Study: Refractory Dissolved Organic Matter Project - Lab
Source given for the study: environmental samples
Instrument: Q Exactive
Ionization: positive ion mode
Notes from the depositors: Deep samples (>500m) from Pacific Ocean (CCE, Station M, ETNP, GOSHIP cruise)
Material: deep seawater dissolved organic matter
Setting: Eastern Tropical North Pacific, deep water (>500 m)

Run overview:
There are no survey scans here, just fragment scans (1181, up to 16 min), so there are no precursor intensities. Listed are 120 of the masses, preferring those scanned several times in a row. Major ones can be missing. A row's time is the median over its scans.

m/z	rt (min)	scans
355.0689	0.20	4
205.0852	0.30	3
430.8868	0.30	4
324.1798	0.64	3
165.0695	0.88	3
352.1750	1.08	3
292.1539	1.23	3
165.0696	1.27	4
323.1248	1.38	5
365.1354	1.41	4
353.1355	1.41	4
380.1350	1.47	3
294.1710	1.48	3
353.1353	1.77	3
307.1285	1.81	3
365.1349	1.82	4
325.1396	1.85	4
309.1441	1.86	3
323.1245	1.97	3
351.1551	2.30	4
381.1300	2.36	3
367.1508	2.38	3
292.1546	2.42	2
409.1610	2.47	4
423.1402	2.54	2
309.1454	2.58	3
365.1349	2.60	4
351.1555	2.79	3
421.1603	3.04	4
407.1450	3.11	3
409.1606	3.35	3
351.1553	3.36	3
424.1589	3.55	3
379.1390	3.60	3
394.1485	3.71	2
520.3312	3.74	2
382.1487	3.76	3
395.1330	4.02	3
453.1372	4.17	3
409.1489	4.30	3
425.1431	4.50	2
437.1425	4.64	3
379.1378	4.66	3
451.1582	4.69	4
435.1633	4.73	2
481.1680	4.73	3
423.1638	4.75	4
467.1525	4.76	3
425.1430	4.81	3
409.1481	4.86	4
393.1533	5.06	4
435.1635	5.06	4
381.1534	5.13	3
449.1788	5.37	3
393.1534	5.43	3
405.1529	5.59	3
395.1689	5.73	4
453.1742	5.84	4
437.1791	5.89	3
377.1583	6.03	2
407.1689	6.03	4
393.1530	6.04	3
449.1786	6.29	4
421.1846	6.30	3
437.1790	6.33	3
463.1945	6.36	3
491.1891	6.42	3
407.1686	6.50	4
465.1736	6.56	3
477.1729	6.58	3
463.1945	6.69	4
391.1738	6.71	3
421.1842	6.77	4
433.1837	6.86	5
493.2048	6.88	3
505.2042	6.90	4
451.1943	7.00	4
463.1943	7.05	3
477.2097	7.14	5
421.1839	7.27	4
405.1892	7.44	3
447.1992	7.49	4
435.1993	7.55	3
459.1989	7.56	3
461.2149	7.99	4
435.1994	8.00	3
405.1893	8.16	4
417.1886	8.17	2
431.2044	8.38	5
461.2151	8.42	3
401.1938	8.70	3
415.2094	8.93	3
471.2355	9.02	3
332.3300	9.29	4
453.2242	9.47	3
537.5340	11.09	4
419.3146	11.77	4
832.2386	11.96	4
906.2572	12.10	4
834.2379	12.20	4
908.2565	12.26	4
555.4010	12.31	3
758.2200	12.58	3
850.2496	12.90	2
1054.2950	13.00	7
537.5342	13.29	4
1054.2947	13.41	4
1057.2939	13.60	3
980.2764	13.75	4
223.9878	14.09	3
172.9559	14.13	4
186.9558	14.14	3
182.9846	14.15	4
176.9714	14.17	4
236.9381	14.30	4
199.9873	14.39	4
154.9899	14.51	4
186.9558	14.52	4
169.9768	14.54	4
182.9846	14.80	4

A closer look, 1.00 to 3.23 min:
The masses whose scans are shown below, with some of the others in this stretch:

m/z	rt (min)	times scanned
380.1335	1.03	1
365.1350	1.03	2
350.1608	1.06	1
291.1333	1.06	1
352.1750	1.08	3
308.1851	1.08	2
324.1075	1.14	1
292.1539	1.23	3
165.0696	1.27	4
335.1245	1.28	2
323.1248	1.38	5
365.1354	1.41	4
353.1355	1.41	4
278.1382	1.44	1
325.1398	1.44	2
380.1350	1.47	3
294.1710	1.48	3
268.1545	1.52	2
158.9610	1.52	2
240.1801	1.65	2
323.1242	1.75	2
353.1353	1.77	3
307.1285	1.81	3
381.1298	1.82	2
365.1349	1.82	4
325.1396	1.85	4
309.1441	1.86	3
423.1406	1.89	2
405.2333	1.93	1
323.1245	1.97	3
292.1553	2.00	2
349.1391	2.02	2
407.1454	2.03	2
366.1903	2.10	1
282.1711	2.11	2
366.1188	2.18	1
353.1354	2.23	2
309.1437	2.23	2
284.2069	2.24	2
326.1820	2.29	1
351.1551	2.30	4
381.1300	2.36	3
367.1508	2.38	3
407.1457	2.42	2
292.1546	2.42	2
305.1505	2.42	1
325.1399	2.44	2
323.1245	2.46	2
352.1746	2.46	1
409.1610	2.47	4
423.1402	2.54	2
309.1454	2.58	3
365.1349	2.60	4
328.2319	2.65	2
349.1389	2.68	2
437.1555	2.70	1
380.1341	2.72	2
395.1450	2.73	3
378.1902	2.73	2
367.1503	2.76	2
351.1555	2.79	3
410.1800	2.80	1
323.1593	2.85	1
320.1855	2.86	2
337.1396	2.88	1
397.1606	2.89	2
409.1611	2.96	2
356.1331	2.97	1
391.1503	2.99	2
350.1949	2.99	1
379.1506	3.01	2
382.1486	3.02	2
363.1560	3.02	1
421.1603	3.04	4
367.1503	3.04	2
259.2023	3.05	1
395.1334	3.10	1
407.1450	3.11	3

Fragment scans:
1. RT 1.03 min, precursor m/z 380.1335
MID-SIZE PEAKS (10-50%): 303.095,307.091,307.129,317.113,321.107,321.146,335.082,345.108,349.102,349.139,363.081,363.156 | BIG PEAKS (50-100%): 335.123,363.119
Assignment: Reads as metal adduct ion.

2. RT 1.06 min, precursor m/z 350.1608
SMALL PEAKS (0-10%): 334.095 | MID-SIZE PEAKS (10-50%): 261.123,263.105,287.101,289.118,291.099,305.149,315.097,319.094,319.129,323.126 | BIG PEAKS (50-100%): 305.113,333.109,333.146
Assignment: Reads as metal adduct ion.

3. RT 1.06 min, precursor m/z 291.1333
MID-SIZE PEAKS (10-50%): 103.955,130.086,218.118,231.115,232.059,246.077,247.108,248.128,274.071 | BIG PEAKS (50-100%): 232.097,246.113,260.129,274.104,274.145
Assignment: Ion formula probably C15H19N2O4+.

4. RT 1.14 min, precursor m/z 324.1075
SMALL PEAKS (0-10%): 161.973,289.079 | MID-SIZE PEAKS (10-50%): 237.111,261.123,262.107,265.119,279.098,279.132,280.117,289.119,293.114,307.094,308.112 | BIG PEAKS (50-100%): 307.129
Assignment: Mass differences fit CO2 to 280.117.

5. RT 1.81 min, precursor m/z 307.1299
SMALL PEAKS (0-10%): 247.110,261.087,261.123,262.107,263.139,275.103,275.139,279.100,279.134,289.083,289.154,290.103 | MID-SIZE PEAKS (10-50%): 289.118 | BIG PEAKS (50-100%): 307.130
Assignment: Mass differences fit H2O to 289.118, CO2 to 263.139, CH3NO to 262.107, CH2O2 to 261.123.

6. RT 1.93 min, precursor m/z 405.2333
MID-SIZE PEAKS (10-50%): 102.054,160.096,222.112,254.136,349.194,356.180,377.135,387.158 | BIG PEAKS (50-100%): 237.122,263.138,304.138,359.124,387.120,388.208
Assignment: Candidate ion formulas, none certain: C17H33N4O7+ 0.62. Top candidate: [M+H]+ of C17H32N4O7. If C17H33N4O7+: assigned product ions: 388.208 C17H30N3O7+, 356.180 C16H26N3O6+, 349.194 C15H29N2O7+, 304.138 C13H22NO7+, 263.138 C14H19N2O3+, 222.112 C12H16NO3+, 160.096 C7H14NO3+, 102.054 C4H8NO2+.

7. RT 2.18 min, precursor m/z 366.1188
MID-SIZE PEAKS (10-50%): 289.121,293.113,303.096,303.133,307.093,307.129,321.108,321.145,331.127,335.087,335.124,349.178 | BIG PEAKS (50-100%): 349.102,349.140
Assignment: Not annotated.

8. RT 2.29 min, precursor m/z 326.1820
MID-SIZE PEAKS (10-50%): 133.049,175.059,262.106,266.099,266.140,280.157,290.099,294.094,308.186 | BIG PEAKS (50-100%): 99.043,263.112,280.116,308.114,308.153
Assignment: Low-mass fragments fit 133.049 C5H9O4+, 99.043 C5H7O2+.

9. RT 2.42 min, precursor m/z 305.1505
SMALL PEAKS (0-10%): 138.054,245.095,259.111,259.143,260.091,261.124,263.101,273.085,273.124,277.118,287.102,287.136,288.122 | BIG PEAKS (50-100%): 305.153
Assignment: Mass differences fit NH3 to 288.122, C2H4 to 277.118, CH4O to 273.124, C2H7N to 260.091. Low-mass fragments fit 138.054 C7H8NO2+.

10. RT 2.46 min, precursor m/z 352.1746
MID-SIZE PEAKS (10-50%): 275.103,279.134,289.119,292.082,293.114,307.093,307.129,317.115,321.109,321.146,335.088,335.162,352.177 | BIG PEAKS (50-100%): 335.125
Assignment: Reads as metal adduct ion.

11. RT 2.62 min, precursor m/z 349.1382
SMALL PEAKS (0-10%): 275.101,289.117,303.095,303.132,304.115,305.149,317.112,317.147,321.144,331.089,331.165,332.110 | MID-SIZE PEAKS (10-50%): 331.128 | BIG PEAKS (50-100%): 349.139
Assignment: Ion formula probably C17H21N2O6+. A better scan would help confirm this.
Annotated peaks:
- m/z 275.101 C14H15N2O4+ (loss of C3H6O2)
- m/z 289.117 C15H17N2O4+ (loss of C2H4O2)
- m/z 303.095 C15H15N2O5+ (loss of C2H6O)
- m/z 303.132 C16H19N2O4+ (loss of CH2O2)
- m/z 304.115 C16H18NO5+ (loss of CH3NO)
- m/z 305.149 C16H21N2O4+ (loss of CO2)
- m/z 317.112 C16H17N2O5+ (loss of CH4O)
- m/z 321.144 C16H21N2O5+ (loss of CO)
- m/z 331.128 C17H19N2O5+ (loss of H2O)
- m/z 332.110 C17H18NO6+ (loss of NH3)
- m/z 349.139 C17H21N2O6+ precursor

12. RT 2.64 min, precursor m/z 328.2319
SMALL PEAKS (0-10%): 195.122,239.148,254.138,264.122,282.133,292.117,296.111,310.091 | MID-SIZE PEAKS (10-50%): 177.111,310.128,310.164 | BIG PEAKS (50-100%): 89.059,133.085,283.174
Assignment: Ion C14H34NO7+, likely [M+NH4]+ of C14H30O7; structure open. Class: Organooxygen compounds.
Annotated peaks:
- m/z 89.059 C4H9O2+
- m/z 133.085 C6H13O3+
- m/z 177.111 C8H17O4+
- m/z 195.122 C8H19O5+
- m/z 239.148 C10H23O6+ (loss of C4H11NO)
- m/z 283.174 C12H27O7+ (loss of C2H7N)

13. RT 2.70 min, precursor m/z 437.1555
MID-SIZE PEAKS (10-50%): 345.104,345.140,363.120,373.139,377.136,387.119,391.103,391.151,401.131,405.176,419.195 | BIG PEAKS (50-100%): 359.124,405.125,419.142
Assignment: Mass differences fit CH2O2 + H2O to 373.139.

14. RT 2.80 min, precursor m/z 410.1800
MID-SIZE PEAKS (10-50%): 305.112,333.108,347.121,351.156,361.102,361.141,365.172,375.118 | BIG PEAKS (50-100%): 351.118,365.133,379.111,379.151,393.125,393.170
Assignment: Unknown.

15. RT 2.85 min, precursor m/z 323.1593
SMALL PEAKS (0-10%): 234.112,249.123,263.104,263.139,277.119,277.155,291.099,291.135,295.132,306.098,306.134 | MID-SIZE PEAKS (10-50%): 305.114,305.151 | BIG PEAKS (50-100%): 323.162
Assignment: Not annotated.

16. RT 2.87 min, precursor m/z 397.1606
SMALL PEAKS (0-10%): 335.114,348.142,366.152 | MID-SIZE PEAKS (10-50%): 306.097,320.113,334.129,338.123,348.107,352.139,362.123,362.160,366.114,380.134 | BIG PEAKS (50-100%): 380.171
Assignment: Mass differences fit NH3 to 380.134, H2O + NH3 to 362.123, CH3NO to 352.139, C3H9NO2 to 306.097.

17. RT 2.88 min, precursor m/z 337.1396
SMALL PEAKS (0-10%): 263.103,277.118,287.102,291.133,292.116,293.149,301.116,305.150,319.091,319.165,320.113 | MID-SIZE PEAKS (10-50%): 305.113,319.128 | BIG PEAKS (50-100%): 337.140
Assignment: Ion formula probably C16H21N2O6+.
Annotated peaks:
- m/z 277.118 C14H17N2O4+ (loss of C2H4O2)
- m/z 287.102 C15H15N2O4+
- m/z 291.133 C15H19N2O4+ (loss of CH2O2)
- m/z 292.116 C15H18NO5+ (loss of CH3NO)
- m/z 293.149 C15H21N2O4+ (loss of CO2)
- m/z 301.116 C16H17N2O4+ (loss of 2 H2O)
- m/z 305.113 C15H17N2O5+ (loss of CH4O)
- m/z 319.128 C16H19N2O5+ (loss of H2O)
- m/z 337.140 C16H21N2O6+ precursor

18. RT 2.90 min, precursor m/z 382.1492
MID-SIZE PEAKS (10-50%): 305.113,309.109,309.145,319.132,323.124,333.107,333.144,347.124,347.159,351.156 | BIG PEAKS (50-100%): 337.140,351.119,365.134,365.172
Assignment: Reads as metal adduct ion.

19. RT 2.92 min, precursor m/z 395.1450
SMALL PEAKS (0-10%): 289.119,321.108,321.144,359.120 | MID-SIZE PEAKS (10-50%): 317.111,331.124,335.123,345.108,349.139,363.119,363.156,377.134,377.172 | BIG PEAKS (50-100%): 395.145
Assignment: Ion formula probably C21H24NaO6+. A better scan would help confirm this.
Annotated peaks:
- m/z 289.119 C18H18NaO2+
- m/z 321.108 C18H18NaO4+ (loss of C3H6O2)
- m/z 321.144 C19H22NaO3+ (loss of C2H2O3)
- m/z 335.123 C19H20NaO4+ (loss of C2H4O2)
- m/z 349.139 C20H22NaO4+ (loss of CH2O2)
- m/z 363.119 C20H20NaO5+ (loss of CH4O)
- m/z 377.134 C21H22NaO5+ (loss of H2O)
- m/z 395.145 C21H24NaO6+ precursor

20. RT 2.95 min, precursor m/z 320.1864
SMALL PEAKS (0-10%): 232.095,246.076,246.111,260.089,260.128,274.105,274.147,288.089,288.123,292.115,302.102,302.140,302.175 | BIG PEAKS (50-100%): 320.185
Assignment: Mass differences fit H2O to 302.175.

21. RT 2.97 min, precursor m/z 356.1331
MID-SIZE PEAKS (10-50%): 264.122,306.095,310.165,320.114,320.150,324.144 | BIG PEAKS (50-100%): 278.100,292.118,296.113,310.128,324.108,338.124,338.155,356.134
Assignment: Ion C16H22NO8+, likely [M+H]+ of C16H21NO8; structure open.

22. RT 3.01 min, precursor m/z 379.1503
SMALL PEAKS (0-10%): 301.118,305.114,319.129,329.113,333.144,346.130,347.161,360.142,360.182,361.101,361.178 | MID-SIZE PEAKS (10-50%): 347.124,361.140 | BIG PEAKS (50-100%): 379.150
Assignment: Ion C21H24NaO5+, likely [M+Na]+ of C21H24O5; structure open. A better scan would help confirm this.
Annotated peaks:
- m/z 301.118 C19H18NaO2+ (loss of C2H6O3)
- m/z 305.114 C18H18NaO3+ (loss of C3H6O2)
- m/z 319.129 C19H20NaO3+ (loss of C2H4O2)
- m/z 333.144 C20H22NaO3+ (loss of CH2O2)
- m/z 347.124 C20H20NaO4+ (loss of CH4O)
- m/z 361.140 C21H22NaO4+ (loss of H2O)
- m/z 379.150 C21H24NaO5+ precursor

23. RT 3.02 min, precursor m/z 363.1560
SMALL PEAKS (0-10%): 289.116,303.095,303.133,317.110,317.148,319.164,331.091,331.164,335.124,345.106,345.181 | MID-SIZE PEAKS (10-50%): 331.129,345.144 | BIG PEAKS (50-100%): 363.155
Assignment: Ion formula probably C19H19N6O2+. Another ion of the same compound would help confirm this.

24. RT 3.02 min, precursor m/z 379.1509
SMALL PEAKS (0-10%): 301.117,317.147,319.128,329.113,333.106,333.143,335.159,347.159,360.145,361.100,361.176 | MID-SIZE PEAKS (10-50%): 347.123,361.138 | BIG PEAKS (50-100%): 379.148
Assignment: Ion C21H24NaO5+, likely [M+Na]+ of C21H24O5; structure open. A better scan would help confirm this.
Annotated peaks:
- m/z 301.117 C19H18NaO2+ (loss of C2H6O3)
- m/z 319.128 C19H20NaO3+ (loss of C2H4O2)
- m/z 333.143 C20H22NaO3+ (loss of CH2O2)
- m/z 347.123 C20H20NaO4+ (loss of CH4O)
- m/z 361.138 C21H22NaO4+ (loss of H2O)
- m/z 379.148 C21H24NaO5+ precursor

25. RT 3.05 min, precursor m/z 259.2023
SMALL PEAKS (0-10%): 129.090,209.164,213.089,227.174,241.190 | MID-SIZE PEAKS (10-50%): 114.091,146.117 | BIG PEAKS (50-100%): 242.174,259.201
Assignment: Ion C13H27N2O3+, likely [M+H]+ of C13H26N2O3; structure open.
Possible structures for C13H26N2O3 [M+H]+ (probability):
- methyl 6-(6-aminohexanoylamino)hexanoate, COC(=O)CCCCCNC(=O)CCCCCN (in silico) (0.21)
- something else (0.79)
Annotated peaks:
- m/z 114.091 C6H12NO+
- m/z 129.090 C7H13O2+
- m/z 146.117 C7H16NO2+
- m/z 227.174 C12H23N2O2+ (loss of CH4O)
- m/z 242.174 C13H24NO3+ (loss of NH3)
- m/z 259.201 C13H27N2O3+ precursor

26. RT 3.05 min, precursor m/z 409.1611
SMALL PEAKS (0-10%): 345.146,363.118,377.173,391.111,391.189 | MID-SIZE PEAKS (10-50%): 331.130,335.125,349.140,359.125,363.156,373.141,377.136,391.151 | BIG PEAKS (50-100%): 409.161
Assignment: Ion formula probably C22H26NaO6+. A better scan would help confirm this.
Annotated peaks:
- m/z 331.130 C20H20NaO3+ (loss of C2H6O3)
- m/z 335.125 C19H20NaO4+ (loss of C3H6O2)
- m/z 345.146 C21H22NaO3+ (loss of CH2O2 + H2O)
- m/z 349.140 C20H22NaO4+ (loss of C2H4O2)
- m/z 363.118 C20H20NaO5+ (loss of C2H6O)
- m/z 363.156 C21H24NaO4+ (loss of CH2O2)
- m/z 377.136 C21H22NaO5+ (loss of CH4O)
- m/z 391.151 C22H24NaO5+ (loss of H2O)
- m/z 409.161 C22H26NaO6+ precursor

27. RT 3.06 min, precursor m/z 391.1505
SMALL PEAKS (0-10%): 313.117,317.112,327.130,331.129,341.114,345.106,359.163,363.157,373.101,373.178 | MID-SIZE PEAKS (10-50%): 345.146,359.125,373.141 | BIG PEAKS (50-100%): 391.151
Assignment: Reads as metal adduct ion.

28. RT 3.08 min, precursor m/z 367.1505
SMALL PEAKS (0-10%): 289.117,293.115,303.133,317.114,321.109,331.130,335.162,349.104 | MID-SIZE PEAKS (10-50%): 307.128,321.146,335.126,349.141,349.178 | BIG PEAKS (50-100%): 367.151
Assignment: Ion formula probably C20H24NaO5+. A better scan would help confirm this.
Annotated peaks:
- m/z 293.115 C17H18NaO3+ (loss of C3H6O2)
- m/z 307.128 C18H20NaO3+ (loss of C2H4O2)
- m/z 321.109 C18H18NaO4+ (loss of C2H6O)
- m/z 321.146 C19H22NaO3+ (loss of CH2O2)
- m/z 349.141 C20H22NaO4+ (loss of H2O)
- m/z 367.151 C20H24NaO5+ precursor

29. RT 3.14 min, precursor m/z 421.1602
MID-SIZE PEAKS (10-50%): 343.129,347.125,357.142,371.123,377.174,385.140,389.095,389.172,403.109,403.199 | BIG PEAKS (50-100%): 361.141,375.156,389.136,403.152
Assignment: Candidate ion formulas, none certain: C20H30KO7+ 0.28. Mass differences fit CH2O2 + H2O to 357.142.

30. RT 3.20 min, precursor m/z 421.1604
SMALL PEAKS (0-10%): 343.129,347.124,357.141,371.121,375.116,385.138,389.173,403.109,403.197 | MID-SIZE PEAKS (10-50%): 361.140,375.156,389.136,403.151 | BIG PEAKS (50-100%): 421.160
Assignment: Mass differences fit 2 H2O to 385.138.

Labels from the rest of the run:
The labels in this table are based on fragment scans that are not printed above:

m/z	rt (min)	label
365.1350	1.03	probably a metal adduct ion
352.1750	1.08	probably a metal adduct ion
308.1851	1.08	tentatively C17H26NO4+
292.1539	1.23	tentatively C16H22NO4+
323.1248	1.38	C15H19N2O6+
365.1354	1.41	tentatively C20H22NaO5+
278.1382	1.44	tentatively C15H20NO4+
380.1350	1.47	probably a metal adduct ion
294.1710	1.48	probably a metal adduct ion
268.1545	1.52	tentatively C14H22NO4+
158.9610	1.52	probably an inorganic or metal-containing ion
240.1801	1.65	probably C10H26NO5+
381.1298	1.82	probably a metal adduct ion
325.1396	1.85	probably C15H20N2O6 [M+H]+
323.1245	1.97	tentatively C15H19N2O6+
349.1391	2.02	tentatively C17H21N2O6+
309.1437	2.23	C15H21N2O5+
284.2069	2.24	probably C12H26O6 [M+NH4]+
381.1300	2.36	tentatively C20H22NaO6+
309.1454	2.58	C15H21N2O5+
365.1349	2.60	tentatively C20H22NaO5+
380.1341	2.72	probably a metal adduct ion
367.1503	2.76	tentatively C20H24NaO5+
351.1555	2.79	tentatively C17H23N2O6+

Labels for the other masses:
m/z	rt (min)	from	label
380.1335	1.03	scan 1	probably a metal adduct ion
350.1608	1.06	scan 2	probably a metal adduct ion
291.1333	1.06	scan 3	tentatively C15H19N2O4+
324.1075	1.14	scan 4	unknown
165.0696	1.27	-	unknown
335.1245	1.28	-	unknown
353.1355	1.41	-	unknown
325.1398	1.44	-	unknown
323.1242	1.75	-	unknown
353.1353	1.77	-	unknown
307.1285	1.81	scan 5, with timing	probably [M+H-H2O]+ of the molecule that gives 325.1396 (C15H20N2O6)
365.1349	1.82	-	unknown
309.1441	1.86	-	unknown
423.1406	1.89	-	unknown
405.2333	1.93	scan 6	unknown
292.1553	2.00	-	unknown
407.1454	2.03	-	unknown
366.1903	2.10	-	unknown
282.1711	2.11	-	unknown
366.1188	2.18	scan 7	unknown
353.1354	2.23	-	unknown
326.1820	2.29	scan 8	unknown
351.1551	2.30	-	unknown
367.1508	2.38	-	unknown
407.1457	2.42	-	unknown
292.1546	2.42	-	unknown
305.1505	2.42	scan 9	unknown
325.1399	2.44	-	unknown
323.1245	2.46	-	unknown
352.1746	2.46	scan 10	probably a metal adduct ion
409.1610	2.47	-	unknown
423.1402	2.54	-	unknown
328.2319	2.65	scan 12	probably C14H30O7 [M+NH4]+
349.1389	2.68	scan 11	tentatively C17H21N2O6+
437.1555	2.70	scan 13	unknown
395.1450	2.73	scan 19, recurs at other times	tentatively C21H24NaO6+ (perhaps background, or a peak's tail)
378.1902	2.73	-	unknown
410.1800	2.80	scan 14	unknown
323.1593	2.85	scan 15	unknown
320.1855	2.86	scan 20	unknown
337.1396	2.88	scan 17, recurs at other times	tentatively C16H21N2O6+ (perhaps background, or a peak's tail)
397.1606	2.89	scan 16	unknown
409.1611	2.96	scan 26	tentatively C22H26NaO6+
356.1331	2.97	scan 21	probably C16H21NO8 [M+H]+
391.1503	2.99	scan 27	probably a metal adduct ion
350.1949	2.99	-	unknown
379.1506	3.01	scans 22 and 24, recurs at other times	probably C21H24O5 [M+Na]+ (perhaps background, or a peak's tail)
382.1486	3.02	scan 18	probably a metal adduct ion
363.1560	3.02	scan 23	tentatively C19H19N6O2+
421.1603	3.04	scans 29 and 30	unknown
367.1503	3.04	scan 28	tentatively C20H24NaO5+
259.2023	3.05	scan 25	probably C13H26N2O3 [M+H]+
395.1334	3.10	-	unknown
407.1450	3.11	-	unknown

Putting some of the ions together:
- At 1.85 min, 2 masses probably come from one molecule, C15H20N2O6: 325.1396 [M+H]+ and 307.1285 [M+H-H2O]+.